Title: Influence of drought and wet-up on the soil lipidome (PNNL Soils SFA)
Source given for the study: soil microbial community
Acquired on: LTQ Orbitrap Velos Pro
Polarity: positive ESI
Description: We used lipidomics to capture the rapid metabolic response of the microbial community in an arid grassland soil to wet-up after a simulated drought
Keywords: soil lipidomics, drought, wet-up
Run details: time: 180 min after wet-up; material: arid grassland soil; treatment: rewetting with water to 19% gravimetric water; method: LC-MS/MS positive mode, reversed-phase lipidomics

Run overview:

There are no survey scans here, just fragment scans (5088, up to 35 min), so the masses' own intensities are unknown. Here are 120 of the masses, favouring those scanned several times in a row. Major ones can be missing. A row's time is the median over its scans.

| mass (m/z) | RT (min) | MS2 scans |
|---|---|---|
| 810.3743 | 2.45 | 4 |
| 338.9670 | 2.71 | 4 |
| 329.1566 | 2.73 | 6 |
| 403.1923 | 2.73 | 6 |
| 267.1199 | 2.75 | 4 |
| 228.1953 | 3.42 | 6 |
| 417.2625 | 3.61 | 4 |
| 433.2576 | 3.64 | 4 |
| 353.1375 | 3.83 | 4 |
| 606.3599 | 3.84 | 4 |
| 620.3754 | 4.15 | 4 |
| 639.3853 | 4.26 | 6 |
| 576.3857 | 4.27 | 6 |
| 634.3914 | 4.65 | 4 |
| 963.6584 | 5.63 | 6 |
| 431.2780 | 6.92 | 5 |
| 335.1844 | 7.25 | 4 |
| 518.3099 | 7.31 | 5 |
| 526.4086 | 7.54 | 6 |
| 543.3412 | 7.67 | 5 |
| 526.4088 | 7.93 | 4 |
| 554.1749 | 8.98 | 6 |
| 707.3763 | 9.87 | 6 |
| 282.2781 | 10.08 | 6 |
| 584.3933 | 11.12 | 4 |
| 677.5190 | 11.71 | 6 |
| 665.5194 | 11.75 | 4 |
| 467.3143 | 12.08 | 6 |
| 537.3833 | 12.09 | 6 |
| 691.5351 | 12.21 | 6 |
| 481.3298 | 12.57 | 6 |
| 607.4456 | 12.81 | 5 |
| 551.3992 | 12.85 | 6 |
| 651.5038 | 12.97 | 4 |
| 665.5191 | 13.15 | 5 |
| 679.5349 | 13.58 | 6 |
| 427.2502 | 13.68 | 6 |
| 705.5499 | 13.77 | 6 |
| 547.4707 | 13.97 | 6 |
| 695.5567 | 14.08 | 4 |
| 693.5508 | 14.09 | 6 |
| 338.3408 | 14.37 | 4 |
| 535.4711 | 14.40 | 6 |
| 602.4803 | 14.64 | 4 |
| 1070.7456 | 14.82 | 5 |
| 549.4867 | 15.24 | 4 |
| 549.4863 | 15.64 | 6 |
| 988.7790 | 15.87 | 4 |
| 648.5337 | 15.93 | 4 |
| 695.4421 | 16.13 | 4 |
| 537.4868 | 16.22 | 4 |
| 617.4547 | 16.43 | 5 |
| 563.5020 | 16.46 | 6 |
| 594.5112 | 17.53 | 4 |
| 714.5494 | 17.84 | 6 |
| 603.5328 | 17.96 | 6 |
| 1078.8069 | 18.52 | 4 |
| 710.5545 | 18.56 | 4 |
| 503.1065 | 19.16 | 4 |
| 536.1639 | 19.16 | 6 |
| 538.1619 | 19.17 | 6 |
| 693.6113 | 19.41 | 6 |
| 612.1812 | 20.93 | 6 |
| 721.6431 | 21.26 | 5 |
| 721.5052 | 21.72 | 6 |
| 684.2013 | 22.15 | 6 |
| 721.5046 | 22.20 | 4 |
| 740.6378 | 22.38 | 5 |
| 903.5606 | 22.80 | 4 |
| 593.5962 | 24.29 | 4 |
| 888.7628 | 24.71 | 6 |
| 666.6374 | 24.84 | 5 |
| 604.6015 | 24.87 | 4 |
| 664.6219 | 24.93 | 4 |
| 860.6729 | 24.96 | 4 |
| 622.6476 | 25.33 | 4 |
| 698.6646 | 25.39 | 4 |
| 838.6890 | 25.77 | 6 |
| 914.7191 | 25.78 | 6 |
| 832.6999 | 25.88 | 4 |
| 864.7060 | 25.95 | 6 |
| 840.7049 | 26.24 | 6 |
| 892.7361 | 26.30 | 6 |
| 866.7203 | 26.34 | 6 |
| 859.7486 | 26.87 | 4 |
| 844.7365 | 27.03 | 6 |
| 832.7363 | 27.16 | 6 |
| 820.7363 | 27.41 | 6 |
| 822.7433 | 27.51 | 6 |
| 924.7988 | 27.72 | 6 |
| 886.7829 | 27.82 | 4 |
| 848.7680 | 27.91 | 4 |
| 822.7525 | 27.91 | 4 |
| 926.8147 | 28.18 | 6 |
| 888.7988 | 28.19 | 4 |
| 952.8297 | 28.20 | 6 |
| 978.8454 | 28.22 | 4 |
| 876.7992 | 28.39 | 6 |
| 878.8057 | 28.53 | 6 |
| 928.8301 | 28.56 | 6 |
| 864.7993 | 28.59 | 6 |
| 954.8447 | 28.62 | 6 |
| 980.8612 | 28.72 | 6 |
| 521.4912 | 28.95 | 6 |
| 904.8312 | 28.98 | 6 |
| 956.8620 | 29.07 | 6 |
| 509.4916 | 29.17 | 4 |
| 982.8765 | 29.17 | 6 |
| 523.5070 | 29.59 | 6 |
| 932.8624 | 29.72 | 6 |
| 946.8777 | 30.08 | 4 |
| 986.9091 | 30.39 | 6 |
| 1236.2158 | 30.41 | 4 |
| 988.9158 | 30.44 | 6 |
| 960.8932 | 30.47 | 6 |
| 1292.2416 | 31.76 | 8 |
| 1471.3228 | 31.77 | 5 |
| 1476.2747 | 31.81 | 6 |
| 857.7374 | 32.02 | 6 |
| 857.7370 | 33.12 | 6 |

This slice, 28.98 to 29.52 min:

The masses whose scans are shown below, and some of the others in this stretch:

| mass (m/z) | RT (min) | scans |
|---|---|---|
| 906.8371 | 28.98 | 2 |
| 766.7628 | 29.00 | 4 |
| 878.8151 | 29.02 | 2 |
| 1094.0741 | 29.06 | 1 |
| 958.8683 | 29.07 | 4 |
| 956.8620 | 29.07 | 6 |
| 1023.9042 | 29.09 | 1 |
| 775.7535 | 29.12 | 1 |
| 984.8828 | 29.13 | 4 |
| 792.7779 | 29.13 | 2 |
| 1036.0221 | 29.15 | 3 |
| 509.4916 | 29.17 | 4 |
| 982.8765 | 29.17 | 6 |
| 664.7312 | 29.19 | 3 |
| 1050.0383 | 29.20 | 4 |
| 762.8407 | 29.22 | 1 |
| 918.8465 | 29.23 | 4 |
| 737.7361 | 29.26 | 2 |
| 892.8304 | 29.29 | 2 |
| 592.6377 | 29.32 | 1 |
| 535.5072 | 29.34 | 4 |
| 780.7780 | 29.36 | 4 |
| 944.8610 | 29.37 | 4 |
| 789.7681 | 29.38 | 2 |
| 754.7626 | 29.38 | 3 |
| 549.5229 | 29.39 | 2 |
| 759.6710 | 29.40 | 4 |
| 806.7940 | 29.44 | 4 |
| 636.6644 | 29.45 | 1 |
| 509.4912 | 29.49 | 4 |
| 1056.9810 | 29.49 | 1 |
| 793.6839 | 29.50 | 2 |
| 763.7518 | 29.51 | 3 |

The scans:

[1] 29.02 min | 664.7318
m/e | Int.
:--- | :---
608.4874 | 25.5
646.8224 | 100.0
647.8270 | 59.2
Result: Reads as inorganic or metal-containing ion. (p = 0.80)

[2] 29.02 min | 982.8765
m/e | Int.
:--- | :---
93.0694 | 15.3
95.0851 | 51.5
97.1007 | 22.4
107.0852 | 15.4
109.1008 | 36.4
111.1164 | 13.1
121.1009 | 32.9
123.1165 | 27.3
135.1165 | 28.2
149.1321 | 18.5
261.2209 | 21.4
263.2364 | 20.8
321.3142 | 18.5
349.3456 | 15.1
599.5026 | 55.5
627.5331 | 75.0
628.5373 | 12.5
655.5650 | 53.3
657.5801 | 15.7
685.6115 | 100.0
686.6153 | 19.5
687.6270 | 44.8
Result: Level 3: TG 60:5 | C63H112O6 | [M+NH4]+.
Peaks:
m/z 687.6270 C45H83O4+
m/z 685.6115 C45H81O4+
m/z 657.5801 C43H77O4+
m/z 655.5650 C43H75O4+
m/z 627.5331 C41H71O4+
m/z 599.5026 C39H67O4+
m/z 349.3456 C24H45O+
m/z 321.3142 C22H41O+
m/z 263.2364 C18H31O+
m/z 261.2209 C18H29O+
m/z 149.1321 C11H17+
m/z 135.1165 C10H15+
m/z 123.1165 C9H15+
m/z 121.1009 C9H13+
m/z 111.1164 C8H15+
m/z 109.1008 C8H13+
m/z 107.0852 C8H11+
m/z 97.1007 C7H13+
m/z 95.0851 C7H11+
m/z 93.0694 C7H9+

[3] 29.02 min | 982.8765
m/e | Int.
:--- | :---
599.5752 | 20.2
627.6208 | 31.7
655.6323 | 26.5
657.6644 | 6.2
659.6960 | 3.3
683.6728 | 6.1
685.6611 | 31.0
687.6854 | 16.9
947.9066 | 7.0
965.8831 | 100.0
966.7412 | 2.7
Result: Ion formula probably C63H116NO6+.

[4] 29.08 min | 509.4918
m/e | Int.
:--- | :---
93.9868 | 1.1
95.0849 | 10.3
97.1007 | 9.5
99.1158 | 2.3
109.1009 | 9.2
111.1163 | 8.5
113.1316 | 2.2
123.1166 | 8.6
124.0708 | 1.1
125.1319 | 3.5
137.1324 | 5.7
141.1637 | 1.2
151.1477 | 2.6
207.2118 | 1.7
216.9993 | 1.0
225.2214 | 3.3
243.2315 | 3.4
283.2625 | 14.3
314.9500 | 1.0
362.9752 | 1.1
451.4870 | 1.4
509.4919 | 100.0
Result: Ion formula probably C33H65O3+. (p = 0.66).
Peaks:
m/z 509.4919 precursor
m/z 451.4870 C31H63O+ (C2H2O2 lost)
m/z 283.2625 C18H35O2+
m/z 243.2315 C15H31O2+
m/z 225.2214 C15H29O+
m/z 151.1477 C11H19+
m/z 141.1637 C10H21+
m/z 137.1324 C10H17+
m/z 125.1319 C9H17+
m/z 123.1166 C9H15+
m/z 113.1316 C8H17+
m/z 111.1163 C8H15+
m/z 109.1009 C8H13+
m/z 99.1158 C7H15+
m/z 97.1007 C7H13+
m/z 95.0849 C7H11+

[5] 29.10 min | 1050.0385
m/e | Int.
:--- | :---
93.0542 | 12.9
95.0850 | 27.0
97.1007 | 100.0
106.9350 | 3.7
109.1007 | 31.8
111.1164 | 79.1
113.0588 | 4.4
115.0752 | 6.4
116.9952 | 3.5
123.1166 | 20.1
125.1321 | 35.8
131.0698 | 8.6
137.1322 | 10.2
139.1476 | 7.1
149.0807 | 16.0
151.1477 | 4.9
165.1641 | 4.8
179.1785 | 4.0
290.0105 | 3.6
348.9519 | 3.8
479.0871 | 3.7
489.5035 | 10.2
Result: By mass alone: 149.0807 C6H13O4+, 139.1476 C10H19+, 137.1322 C10H17+, 131.0698 C6H11O3+, 125.1321 C9H17+, 123.1166 C9H15+, 115.0752 C6H11O2+, 111.1164 C8H15+, 109.1007 C8H13+, 97.1007 C7H13+, 95.0850 C7H11+, 93.0542 C3H9O3+.

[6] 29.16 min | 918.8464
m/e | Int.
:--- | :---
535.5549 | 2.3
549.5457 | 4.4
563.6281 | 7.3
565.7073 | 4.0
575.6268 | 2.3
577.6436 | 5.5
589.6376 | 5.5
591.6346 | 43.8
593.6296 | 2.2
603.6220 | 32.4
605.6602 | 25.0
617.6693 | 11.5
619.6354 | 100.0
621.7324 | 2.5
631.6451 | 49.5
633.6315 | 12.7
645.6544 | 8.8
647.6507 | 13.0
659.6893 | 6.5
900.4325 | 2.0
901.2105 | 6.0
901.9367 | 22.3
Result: Ion formula probably C58H112NO6+.

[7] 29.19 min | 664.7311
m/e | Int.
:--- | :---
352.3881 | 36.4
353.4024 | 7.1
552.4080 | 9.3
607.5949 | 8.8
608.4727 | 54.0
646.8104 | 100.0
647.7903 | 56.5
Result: Reads as inorganic or metal-containing ion. A better scan would help confirm this. (p = 0.78)

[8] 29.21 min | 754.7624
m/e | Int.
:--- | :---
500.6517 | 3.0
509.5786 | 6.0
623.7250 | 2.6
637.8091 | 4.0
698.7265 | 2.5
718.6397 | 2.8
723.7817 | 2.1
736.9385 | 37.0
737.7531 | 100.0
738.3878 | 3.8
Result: Ion formula probably C48H100NO4+. This ion alone may not settle the call.

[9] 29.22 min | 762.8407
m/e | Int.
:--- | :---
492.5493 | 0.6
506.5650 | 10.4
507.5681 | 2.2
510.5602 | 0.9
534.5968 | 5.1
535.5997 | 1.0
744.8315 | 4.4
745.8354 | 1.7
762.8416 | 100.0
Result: Tentatively hexadecyl-hydroxy-dioctadecylazanium, CCCCCCCCCCCCCCCCCC[N+](O)(CCCCCCCCCCCCCCCC)CCCCCCCCCCCCCCCCCC or a related isomer (C52H108NO, [M]+). (p = 0.69).
Peaks:
m/z 762.8416 precursor
m/z 744.8315 C52H106N+ (H2O lost)
m/z 534.5968 C37H76N+
m/z 510.5602 C34H72NO+
m/z 506.5650 C35H72N+
m/z 492.5493 C34H70N+

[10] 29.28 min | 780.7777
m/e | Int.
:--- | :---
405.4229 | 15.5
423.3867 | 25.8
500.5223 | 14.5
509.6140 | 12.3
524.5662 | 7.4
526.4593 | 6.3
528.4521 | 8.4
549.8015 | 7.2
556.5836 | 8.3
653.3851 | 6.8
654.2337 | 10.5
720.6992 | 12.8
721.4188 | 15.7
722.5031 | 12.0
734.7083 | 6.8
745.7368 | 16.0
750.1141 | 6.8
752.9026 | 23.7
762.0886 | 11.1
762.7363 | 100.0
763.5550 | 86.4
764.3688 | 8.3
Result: Ion formula probably C50H102NO4+. A better scan would help confirm this.

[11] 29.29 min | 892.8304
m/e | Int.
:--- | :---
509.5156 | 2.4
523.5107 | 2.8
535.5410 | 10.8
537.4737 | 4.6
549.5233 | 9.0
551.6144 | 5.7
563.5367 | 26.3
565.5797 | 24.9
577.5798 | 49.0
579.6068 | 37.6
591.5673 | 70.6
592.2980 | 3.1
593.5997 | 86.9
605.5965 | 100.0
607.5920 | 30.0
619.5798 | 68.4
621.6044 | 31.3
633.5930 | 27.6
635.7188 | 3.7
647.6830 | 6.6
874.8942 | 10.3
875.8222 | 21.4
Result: Ion formula probably C56H110NO6+.

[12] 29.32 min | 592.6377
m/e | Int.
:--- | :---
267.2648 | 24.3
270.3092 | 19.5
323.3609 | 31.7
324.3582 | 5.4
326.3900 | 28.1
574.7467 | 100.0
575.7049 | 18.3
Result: Ion formula probably C40H82NO+. A better scan would help confirm this.

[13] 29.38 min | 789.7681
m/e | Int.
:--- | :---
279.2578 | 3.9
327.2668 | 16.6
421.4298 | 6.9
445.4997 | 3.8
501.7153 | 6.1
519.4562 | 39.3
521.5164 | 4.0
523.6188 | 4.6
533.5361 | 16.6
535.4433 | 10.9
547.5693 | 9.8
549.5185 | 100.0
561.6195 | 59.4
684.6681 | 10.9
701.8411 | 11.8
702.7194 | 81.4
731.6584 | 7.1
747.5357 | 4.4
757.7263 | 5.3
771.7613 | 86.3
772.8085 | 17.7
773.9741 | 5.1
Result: Ion formula probably C52H101O4+. This ion alone may not settle the call.

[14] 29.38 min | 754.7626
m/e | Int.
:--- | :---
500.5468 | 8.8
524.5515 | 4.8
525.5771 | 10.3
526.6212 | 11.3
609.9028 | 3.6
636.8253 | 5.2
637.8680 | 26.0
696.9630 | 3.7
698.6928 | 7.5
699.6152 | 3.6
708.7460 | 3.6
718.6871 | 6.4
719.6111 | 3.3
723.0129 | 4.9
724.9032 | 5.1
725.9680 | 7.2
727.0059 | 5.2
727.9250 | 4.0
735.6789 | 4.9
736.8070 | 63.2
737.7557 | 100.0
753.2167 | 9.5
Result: Ion formula probably C48H100NO4+. A better scan would help confirm this.

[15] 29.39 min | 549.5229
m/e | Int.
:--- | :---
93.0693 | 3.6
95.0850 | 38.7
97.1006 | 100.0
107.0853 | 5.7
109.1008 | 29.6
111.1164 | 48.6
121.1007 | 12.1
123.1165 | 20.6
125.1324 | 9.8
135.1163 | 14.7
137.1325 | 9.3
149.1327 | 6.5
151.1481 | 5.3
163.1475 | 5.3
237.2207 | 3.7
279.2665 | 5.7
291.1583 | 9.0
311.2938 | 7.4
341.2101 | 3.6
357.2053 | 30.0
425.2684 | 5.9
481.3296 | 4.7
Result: Ion formula probably C36H69O3+. (p = 0.54).
Peaks:
m/z 311.2938 C20H39O2+
m/z 163.1475 C12H19+
m/z 151.1481 C11H19+
m/z 149.1327 C11H17+
m/z 137.1325 C10H17+
m/z 135.1163 C10H15+
m/z 125.1324 C9H17+
m/z 123.1165 C9H15+
m/z 121.1007 C9H13+
m/z 111.1164 C8H15+
m/z 109.1008 C8H13+
m/z 107.0853 C8H11+
m/z 97.1006 C7H13+
m/z 95.0850 C7H11+

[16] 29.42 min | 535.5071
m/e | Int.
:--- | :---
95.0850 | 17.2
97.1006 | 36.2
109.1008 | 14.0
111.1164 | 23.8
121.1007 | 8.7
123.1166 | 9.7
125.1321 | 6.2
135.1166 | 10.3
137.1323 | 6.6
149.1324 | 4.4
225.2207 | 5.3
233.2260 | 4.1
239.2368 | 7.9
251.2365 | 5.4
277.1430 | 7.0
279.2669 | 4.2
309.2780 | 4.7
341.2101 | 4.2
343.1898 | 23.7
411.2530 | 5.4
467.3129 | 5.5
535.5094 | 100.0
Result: By mass alone: 149.1324 C11H17+, 137.1323 C10H17+, 135.1166 C10H15+, 125.1321 C9H17+, 123.1166 C9H15+, 121.1007 C9H13+, 111.1164 C8H15+, 109.1008 C8H13+, 97.1006 C7H13+, 95.0850 C7H11+.

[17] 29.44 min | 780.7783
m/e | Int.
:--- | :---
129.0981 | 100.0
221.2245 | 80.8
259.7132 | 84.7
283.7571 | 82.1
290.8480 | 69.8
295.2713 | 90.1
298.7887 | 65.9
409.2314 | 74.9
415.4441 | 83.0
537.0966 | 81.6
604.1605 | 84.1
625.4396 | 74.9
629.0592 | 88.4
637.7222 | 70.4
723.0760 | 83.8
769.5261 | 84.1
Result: Ion formula probably C50H102NO4+. A better scan would help confirm this.

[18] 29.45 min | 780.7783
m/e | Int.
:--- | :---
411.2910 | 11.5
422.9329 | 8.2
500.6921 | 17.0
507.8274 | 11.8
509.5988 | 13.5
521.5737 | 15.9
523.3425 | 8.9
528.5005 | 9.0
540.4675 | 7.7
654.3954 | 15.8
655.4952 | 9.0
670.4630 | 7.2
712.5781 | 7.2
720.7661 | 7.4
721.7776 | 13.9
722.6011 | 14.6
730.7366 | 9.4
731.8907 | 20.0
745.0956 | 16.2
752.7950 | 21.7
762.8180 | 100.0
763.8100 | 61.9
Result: Ion formula probably C50H102NO4+. A better scan would help confirm this.

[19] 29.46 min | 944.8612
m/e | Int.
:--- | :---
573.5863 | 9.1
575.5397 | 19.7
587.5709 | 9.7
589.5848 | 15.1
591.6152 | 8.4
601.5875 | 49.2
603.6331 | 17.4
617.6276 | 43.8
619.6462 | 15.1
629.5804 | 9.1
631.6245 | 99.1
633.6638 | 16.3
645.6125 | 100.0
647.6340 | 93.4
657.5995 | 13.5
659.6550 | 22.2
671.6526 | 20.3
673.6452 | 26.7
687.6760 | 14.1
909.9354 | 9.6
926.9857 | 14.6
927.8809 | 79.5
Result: Ion formula probably C60H114NO6+.

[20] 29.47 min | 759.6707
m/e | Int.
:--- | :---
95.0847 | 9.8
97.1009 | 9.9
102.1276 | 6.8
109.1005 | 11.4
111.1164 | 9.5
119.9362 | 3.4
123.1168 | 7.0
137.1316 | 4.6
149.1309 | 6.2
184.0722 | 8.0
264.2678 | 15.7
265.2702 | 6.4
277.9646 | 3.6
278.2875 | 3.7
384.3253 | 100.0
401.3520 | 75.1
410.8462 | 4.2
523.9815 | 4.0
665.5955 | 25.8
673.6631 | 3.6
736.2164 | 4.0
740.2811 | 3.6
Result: By mass alone: 123.1168 C9H15+, 111.1164 C8H15+, 109.1005 C8H13+, 102.1276 C6H16N+, 97.1009 C7H13+, 95.0847 C7H11+. Candidate ion formulas, none certain: C44H92N2O5P+ 0.16.

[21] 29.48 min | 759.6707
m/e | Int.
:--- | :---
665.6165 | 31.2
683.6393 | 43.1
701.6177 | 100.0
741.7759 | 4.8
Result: Candidate ion formulas, none certain: C44H92N2O5P+ 0.08.

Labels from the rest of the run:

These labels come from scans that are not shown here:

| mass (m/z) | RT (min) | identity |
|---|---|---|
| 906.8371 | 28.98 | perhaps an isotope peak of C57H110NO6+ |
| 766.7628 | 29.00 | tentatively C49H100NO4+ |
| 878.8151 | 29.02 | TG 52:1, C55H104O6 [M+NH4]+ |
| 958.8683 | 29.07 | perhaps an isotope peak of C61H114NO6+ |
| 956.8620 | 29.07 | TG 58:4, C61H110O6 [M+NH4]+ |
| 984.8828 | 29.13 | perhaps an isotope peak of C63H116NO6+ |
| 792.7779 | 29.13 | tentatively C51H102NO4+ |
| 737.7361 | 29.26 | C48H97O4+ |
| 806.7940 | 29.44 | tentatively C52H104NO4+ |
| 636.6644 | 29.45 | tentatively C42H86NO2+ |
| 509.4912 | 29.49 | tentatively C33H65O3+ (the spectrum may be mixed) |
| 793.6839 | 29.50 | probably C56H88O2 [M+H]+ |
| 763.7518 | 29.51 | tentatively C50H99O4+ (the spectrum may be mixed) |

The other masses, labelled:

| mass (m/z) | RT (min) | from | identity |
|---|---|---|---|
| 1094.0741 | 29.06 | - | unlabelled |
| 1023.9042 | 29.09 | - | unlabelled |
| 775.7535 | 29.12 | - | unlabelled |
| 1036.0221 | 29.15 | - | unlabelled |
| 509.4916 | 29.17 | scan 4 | tentatively C33H65O3+ |
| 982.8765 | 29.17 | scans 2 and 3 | TG 60:5, C63H112O6 [M+NH4]+ |
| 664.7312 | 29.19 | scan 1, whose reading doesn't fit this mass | unlabelled |
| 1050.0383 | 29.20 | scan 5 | unlabelled |
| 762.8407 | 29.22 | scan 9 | tentatively hexadecyl-hydroxy-dioctadecylazanium or an isomer, C52H108NO [M]+, usually a lab contaminant |
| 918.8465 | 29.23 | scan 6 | tentatively C58H112NO6+ |
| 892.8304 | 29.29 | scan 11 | tentatively C56H110NO6+ |
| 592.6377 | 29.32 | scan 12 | tentatively C40H82NO+ |
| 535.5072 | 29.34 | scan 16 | unlabelled |
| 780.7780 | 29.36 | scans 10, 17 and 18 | tentatively C50H102NO4+ |
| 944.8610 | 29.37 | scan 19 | tentatively C60H114NO6+ |
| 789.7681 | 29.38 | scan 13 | tentatively C52H101O4+ |
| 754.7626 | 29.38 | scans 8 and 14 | tentatively C48H100NO4+ |
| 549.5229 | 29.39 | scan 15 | tentatively C36H69O3+ |
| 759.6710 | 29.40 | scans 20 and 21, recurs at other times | unlabelled (perhaps background, or a peak's tail) |
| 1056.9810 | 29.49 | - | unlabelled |